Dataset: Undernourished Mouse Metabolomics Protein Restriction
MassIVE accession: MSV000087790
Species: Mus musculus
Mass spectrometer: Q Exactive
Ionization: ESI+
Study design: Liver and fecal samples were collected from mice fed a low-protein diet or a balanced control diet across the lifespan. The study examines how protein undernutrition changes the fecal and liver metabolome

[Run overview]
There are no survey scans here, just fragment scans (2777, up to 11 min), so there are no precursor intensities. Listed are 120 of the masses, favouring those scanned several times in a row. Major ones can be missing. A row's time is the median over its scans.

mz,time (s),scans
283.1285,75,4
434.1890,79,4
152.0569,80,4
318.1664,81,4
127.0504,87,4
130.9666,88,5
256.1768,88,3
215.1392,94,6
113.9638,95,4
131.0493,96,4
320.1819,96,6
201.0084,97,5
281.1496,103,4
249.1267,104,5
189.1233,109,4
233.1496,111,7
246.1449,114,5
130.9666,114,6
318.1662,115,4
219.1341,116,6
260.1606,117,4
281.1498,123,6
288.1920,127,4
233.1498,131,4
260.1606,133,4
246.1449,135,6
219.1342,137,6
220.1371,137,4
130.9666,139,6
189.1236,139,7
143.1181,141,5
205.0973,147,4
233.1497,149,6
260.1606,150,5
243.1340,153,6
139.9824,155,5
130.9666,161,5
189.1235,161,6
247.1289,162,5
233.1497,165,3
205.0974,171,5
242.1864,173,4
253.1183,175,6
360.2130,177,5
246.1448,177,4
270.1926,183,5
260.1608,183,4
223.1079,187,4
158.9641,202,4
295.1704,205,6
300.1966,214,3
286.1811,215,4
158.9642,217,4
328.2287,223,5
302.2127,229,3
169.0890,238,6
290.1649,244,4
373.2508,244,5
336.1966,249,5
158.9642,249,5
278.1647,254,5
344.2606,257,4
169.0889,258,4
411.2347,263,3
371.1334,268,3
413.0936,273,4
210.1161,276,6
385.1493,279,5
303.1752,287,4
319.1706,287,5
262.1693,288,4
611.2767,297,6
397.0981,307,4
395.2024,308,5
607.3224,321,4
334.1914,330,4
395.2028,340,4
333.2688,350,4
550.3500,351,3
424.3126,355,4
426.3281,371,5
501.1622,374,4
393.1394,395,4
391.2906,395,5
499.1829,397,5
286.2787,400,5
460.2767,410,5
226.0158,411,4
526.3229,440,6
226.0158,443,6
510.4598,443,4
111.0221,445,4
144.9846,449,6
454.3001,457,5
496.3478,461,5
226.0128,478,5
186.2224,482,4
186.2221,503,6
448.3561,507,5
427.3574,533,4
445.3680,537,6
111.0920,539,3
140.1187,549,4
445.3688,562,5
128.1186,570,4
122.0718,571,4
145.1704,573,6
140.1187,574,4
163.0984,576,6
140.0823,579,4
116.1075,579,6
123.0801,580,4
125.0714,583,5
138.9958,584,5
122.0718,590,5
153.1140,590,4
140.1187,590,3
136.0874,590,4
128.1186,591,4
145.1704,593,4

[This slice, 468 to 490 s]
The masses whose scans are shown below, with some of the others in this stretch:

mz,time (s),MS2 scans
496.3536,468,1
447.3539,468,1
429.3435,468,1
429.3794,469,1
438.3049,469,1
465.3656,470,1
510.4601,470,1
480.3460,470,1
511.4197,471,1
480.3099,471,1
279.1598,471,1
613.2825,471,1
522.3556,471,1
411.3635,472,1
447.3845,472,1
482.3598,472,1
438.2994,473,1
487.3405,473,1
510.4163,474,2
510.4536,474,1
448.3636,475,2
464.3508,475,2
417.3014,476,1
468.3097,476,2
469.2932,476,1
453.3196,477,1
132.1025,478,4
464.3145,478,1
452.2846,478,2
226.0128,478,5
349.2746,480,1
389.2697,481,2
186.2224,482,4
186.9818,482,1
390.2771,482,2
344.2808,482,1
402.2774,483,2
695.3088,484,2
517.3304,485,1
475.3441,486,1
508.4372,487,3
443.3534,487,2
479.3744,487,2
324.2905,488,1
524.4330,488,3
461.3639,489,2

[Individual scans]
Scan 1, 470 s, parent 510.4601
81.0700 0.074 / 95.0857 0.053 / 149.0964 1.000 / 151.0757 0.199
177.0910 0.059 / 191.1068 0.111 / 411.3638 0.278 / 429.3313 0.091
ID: Low-mass fragments fit 151.0757 C9H11O2+, 149.0964 C10H13O+, 95.0857 C7H11+, 81.0700 C6H9+.

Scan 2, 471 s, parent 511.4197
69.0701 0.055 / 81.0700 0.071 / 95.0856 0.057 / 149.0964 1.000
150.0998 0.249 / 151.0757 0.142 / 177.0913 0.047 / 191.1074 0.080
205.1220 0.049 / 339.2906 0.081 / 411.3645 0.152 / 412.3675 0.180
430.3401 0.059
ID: Low-mass fragments fit 151.0757 C9H11O2+, 149.0964 C10H13O+, 95.0856 C7H11+, 81.0700 C6H9+, 69.0701 C5H9+.

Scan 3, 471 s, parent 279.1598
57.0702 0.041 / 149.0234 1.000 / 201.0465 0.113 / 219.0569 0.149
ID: Likely Dibutyl phthalate, CCCCOC(=O)c1ccccc1C(=O)OCCCC or a close isomer (C16H22O4, [M+H]+). Confidence 0.82. Likely class: Benzene and substituted derivatives.

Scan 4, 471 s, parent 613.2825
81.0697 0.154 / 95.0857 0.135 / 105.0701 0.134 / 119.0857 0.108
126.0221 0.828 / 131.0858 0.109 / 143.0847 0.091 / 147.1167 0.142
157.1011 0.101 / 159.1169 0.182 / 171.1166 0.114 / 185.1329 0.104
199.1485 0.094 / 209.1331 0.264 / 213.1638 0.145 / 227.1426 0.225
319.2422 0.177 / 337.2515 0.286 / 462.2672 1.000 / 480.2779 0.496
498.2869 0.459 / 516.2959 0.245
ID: Composition C26H49N2O10S2+; not identified further. Confidence 0.97.

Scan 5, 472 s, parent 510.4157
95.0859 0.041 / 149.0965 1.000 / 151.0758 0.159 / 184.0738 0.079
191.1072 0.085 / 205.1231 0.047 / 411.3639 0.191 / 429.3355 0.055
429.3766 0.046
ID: Low-mass fragments fit 151.0758 C9H11O2+, 149.0965 C10H13O+. Tentative formulas, best first: C30H56NO5+, score 0.88.

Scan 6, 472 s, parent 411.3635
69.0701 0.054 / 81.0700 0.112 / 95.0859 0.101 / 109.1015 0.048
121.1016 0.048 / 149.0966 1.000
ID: Likely formula C29H46O ([M+H]+, ion C29H47O+). Confidence 0.83. Likely class: Prenol lipids.
Possible structures for C29H46O [M+H]+ (probability):
  CC(C)=CCCC(C)CCCC(C)=CCCC1(C)CCc2cc(C)c(C)c(C)c2O1 0.13
  CC(C)=CCCC(C)=CCCC(C)CCCC1(C)CCc2c(C)cc(C)c(C)c2O1 (in silico) 0.07
  something else 0.80

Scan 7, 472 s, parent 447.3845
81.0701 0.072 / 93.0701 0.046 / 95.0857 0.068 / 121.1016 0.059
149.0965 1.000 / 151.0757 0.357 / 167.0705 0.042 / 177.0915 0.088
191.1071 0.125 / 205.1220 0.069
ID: Likely formula C29H50O3 ([M+H]+, ion C29H51O3+). Confidence 0.79. Likely class: Prenol lipids.

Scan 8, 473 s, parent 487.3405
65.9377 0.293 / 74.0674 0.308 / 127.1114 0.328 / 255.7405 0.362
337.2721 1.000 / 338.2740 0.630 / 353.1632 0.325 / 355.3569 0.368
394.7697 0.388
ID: Composition C28H48NaO5+; not identified further. Another ion of the same compound would help confirm this.

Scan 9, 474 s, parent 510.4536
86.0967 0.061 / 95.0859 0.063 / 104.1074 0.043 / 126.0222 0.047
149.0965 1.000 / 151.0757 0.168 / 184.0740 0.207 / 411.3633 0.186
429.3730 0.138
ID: Low-mass fragments fit 151.0757 C9H11O2+, 149.0965 C10H13O+, 95.0859 C7H11+, 86.0967 C5H12N+. Tentative formulas, best first: C31H60NO4+, score 0.52.

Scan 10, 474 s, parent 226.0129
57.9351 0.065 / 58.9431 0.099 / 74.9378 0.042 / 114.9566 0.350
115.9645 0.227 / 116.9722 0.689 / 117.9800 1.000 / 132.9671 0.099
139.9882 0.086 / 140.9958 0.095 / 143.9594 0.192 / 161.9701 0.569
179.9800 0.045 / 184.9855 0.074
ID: Reads as inorganic or metal-containing ion. Confidence 0.80.

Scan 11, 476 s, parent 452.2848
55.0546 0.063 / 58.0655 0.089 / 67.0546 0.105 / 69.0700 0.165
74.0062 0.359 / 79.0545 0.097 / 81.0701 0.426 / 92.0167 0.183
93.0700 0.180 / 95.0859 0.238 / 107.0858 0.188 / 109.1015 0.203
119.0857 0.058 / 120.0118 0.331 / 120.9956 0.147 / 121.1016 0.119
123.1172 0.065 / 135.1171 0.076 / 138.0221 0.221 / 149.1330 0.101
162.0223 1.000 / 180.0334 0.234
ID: Tentatively CC(=O)NC(CS(=O)CC=C(C)CCC=C(C)CCC=C(C)CCC=C(C)C)C(=O)O (C25H41NO4S, [M+H]+). Confidence 0.53.
Possible structures for C25H41NO4S [M+H]+ (probability):
  CC(=O)NC(CS(=O)CC=C(C)CCC=C(C)CCC=C(C)CCC=C(C)C)C(=O)O 0.53
  something else 0.47

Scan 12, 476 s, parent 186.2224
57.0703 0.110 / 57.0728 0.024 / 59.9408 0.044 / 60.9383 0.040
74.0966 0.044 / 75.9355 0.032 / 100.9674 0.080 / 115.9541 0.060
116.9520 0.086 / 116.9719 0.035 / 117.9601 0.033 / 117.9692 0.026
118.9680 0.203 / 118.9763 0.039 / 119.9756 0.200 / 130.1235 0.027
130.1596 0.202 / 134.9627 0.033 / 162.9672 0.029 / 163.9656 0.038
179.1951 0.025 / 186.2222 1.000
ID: Mass differences fit C4H8 to 130.1596. Composition C12H28N+; not identified further.

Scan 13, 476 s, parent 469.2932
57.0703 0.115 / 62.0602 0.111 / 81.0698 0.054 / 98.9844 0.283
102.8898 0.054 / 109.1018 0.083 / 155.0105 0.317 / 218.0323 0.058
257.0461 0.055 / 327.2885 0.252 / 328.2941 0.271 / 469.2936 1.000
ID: Likely the lipid LPG O-16:1 (C22H45O8P, [M+H]+). A better scan would help confirm this. Confidence 0.86.

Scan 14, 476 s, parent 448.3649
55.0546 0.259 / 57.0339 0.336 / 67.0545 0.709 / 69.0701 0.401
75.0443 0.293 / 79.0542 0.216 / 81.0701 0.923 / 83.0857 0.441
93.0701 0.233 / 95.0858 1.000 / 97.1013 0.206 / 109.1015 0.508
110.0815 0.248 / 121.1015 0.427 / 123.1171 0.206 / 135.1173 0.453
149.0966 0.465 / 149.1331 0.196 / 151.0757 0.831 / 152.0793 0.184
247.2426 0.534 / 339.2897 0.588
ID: Best ion formula, uncertain: C24H50NO6+. Confidence 0.68.

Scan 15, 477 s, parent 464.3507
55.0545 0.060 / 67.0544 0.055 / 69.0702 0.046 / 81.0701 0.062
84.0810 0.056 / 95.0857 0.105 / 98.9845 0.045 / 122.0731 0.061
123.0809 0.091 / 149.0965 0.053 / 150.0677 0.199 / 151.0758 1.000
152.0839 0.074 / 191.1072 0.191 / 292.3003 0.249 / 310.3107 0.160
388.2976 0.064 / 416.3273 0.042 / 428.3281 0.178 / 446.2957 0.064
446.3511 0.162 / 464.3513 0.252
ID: Mass differences fit 2 H2O to 428.3281. Best ion formula, uncertain: C24H51NO5P+. Another ion of the same compound would help confirm this. Confidence 0.57.

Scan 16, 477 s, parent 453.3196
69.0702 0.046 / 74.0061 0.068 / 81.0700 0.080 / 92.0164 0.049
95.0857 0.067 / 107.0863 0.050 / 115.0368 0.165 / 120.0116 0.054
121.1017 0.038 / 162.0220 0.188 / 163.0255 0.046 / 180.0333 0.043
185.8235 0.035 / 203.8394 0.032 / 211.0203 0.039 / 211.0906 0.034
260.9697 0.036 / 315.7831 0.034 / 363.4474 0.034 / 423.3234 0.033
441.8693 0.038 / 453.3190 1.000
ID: Low-mass fragments fit 121.1017 C9H13+, 107.0863 C8H11+, 95.0857 C7H11+, 81.0700 C6H9+, 69.0702 C5H9+.

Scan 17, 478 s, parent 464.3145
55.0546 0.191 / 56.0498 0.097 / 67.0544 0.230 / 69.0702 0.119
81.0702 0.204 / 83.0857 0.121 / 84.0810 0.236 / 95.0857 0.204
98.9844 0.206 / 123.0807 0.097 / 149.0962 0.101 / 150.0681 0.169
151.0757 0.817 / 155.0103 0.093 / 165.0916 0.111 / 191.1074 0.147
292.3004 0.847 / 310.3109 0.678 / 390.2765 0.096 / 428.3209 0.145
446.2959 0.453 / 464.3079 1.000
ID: Low-mass fragments fit 151.0757 C9H11O2+, 95.0857 C7H11+, 84.0810 C5H10N+, 81.0702 C6H9+, 67.0544 C5H7+. Possible markers: 84.0810 (lysine or pipecolate immonium). Tentative formulas, best first: C23H47NO6P+, score 0.58. Top candidate: [M+H]+ of C23H46NO6P. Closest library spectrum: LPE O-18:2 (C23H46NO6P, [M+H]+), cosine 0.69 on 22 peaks; too weak to name it. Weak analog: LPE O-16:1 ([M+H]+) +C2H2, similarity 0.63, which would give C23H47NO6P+.

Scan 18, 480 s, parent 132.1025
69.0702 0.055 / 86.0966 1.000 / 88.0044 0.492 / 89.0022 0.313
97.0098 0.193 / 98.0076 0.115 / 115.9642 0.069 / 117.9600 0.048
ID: Mass differences fit CH2O2 to 86.0966. Likely formula C6H13NO2 ([M+H]+, ion C6H14NO2+). Much of the strong signal is not assigned to this ion.

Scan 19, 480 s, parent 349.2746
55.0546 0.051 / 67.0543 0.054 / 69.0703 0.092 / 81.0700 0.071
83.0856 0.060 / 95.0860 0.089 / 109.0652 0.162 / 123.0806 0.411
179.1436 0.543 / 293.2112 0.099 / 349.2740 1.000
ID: Mass differences fit C4H8 to 293.2112. Tentatively 12,15-Epoxy-13,14-dimethyleicosa-10,12,14-trienoic acid, CCCCCc1oc(C=CCCCCCCCCC(=O)O)c(C)c1C or a related isomer (C22H36O3, [M+H]+). Confidence 0.54. Likely class: Fatty Acyls.

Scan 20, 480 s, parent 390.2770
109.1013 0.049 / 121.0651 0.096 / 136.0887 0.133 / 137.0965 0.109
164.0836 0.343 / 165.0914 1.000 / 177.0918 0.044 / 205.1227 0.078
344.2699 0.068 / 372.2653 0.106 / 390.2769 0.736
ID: Mass differences fit H2O to 372.2653. Low-mass fragments fit 165.0914 C10H13O2+, 137.0965 C9H13O+, 121.0651 C8H9O+. Tentative formulas, best first: C20H41NO4P+, score 0.51; C22H36N3O3+, score 0.36. Top candidate: [M+H]+ of C20H40NO4P.

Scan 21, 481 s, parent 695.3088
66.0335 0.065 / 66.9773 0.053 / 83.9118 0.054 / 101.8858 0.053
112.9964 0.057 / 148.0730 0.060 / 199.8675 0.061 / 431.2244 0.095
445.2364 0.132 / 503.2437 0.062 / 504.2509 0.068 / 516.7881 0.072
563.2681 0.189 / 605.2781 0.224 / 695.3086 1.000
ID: Mass differences fit C5H8O4 to 563.2681. Likely formula C39H42N4O8 ([M+H]+, ion C39H43N4O8+). A better scan would help confirm this. Confidence 0.74.
Possible structures for C39H42N4O8 [M+H]+ (probability):
  C=Cc1c(C)c2cc3[nH]c(cc4nc(cc5nc(cc1[nH]2)C(C)=C5CCC(=O)OC1OC(CO)C(O)C1O)C(CCC(=O)O)=C4C)c(C)c3C=C 0.23
  C=Cc1c(C)c2cc3nc(cc4nc(cc5c(C=C)c(C)c(cc1[nH]2)n5C1OC(CO)C(O)C1O)C(C)=C4CCC(=O)O)C(CCC(=O)O)=C3C (in silico) 0.03
  something else 0.74

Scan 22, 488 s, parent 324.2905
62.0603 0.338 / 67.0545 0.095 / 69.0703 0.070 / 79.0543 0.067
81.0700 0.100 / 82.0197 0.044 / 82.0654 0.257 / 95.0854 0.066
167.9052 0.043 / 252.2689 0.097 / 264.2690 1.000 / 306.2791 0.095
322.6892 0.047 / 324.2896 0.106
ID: Mass differences fit C2H4O2 to 264.2690. A weak lead: Cer 20:1;O2, C20H39NO3, [M+H-H2O]+. Confidence 0.62.

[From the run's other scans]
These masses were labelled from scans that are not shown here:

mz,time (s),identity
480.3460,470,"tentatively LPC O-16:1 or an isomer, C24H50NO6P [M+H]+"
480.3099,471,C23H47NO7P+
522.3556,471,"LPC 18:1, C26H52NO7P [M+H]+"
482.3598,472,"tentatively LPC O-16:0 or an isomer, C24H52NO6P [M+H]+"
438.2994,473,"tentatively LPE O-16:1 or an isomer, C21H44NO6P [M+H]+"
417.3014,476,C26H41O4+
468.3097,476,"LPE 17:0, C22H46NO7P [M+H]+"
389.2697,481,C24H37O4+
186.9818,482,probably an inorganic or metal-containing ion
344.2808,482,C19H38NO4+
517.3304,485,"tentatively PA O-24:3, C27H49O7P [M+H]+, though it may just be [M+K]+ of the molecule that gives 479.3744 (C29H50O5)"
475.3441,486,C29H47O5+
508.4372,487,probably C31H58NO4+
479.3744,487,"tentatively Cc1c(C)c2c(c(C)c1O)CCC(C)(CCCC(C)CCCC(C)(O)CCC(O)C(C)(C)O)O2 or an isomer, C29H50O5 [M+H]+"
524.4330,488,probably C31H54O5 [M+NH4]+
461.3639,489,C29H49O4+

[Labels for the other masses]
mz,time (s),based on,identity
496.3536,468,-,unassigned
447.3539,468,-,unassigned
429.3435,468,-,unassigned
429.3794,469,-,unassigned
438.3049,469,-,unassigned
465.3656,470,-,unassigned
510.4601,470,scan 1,unassigned
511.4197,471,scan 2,unassigned
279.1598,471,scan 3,"likely Dibutyl phthalate or an isomer, C16H22O4 [M+H]+, usually a lab contaminant"
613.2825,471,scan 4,C26H49N2O10S2+
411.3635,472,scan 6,probably C29H46O [M+H]+
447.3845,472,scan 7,probably C29H50O3 [M+H]+
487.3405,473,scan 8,probably C28H48NaO5+
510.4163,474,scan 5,unassigned
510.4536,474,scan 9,unassigned
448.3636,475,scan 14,tentatively C24H50NO6+
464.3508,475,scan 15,tentatively C24H51NO5P+
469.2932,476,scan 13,"likely LPG O-16:1, C22H45O8P [M+H]+"
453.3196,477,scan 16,unassigned
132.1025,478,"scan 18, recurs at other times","probably C6H13NO2 [M+H]+ (the spectrum may be mixed) (perhaps background, or a peak's tail)"
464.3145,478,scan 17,unassigned
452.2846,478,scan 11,"tentatively CC(=O)NC(CS(=O)CC=C(C)CCC=C(C)CCC=C(C)CCC=C(C)C)C(=O)O, C25H41NO4S [M+H]+"
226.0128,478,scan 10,probably an inorganic or metal-containing ion
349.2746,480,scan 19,"tentatively 12,15-Epoxy-13,14-dimethyleicosa-10,12,14-trienoic acid or an isomer, C22H36O3 [M+H]+"
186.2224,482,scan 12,probably C12H28N+
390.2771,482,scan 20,unassigned
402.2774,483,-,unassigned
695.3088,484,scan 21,probably C39H42N4O8 [M+H]+
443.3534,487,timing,probably [M+H-2H2O]+ of the molecule that gives 479.3744 (C29H50O5)
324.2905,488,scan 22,"tentatively Cer 20:1;O2, C20H39NO3 [M+H-H2O]+"

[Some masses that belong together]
- At 487 s, 2 masses probably come from one molecule, tentatively Cc1c(C)c2c(c(C)c1O)CCC(C)(CCCC(C)CCCC(C)(O)CCC(O)C(C)(C)O)O2 or an isomer (C29H50O5): 479.3744 [M+H]+ and 443.3534 [M+H-2H2O]+.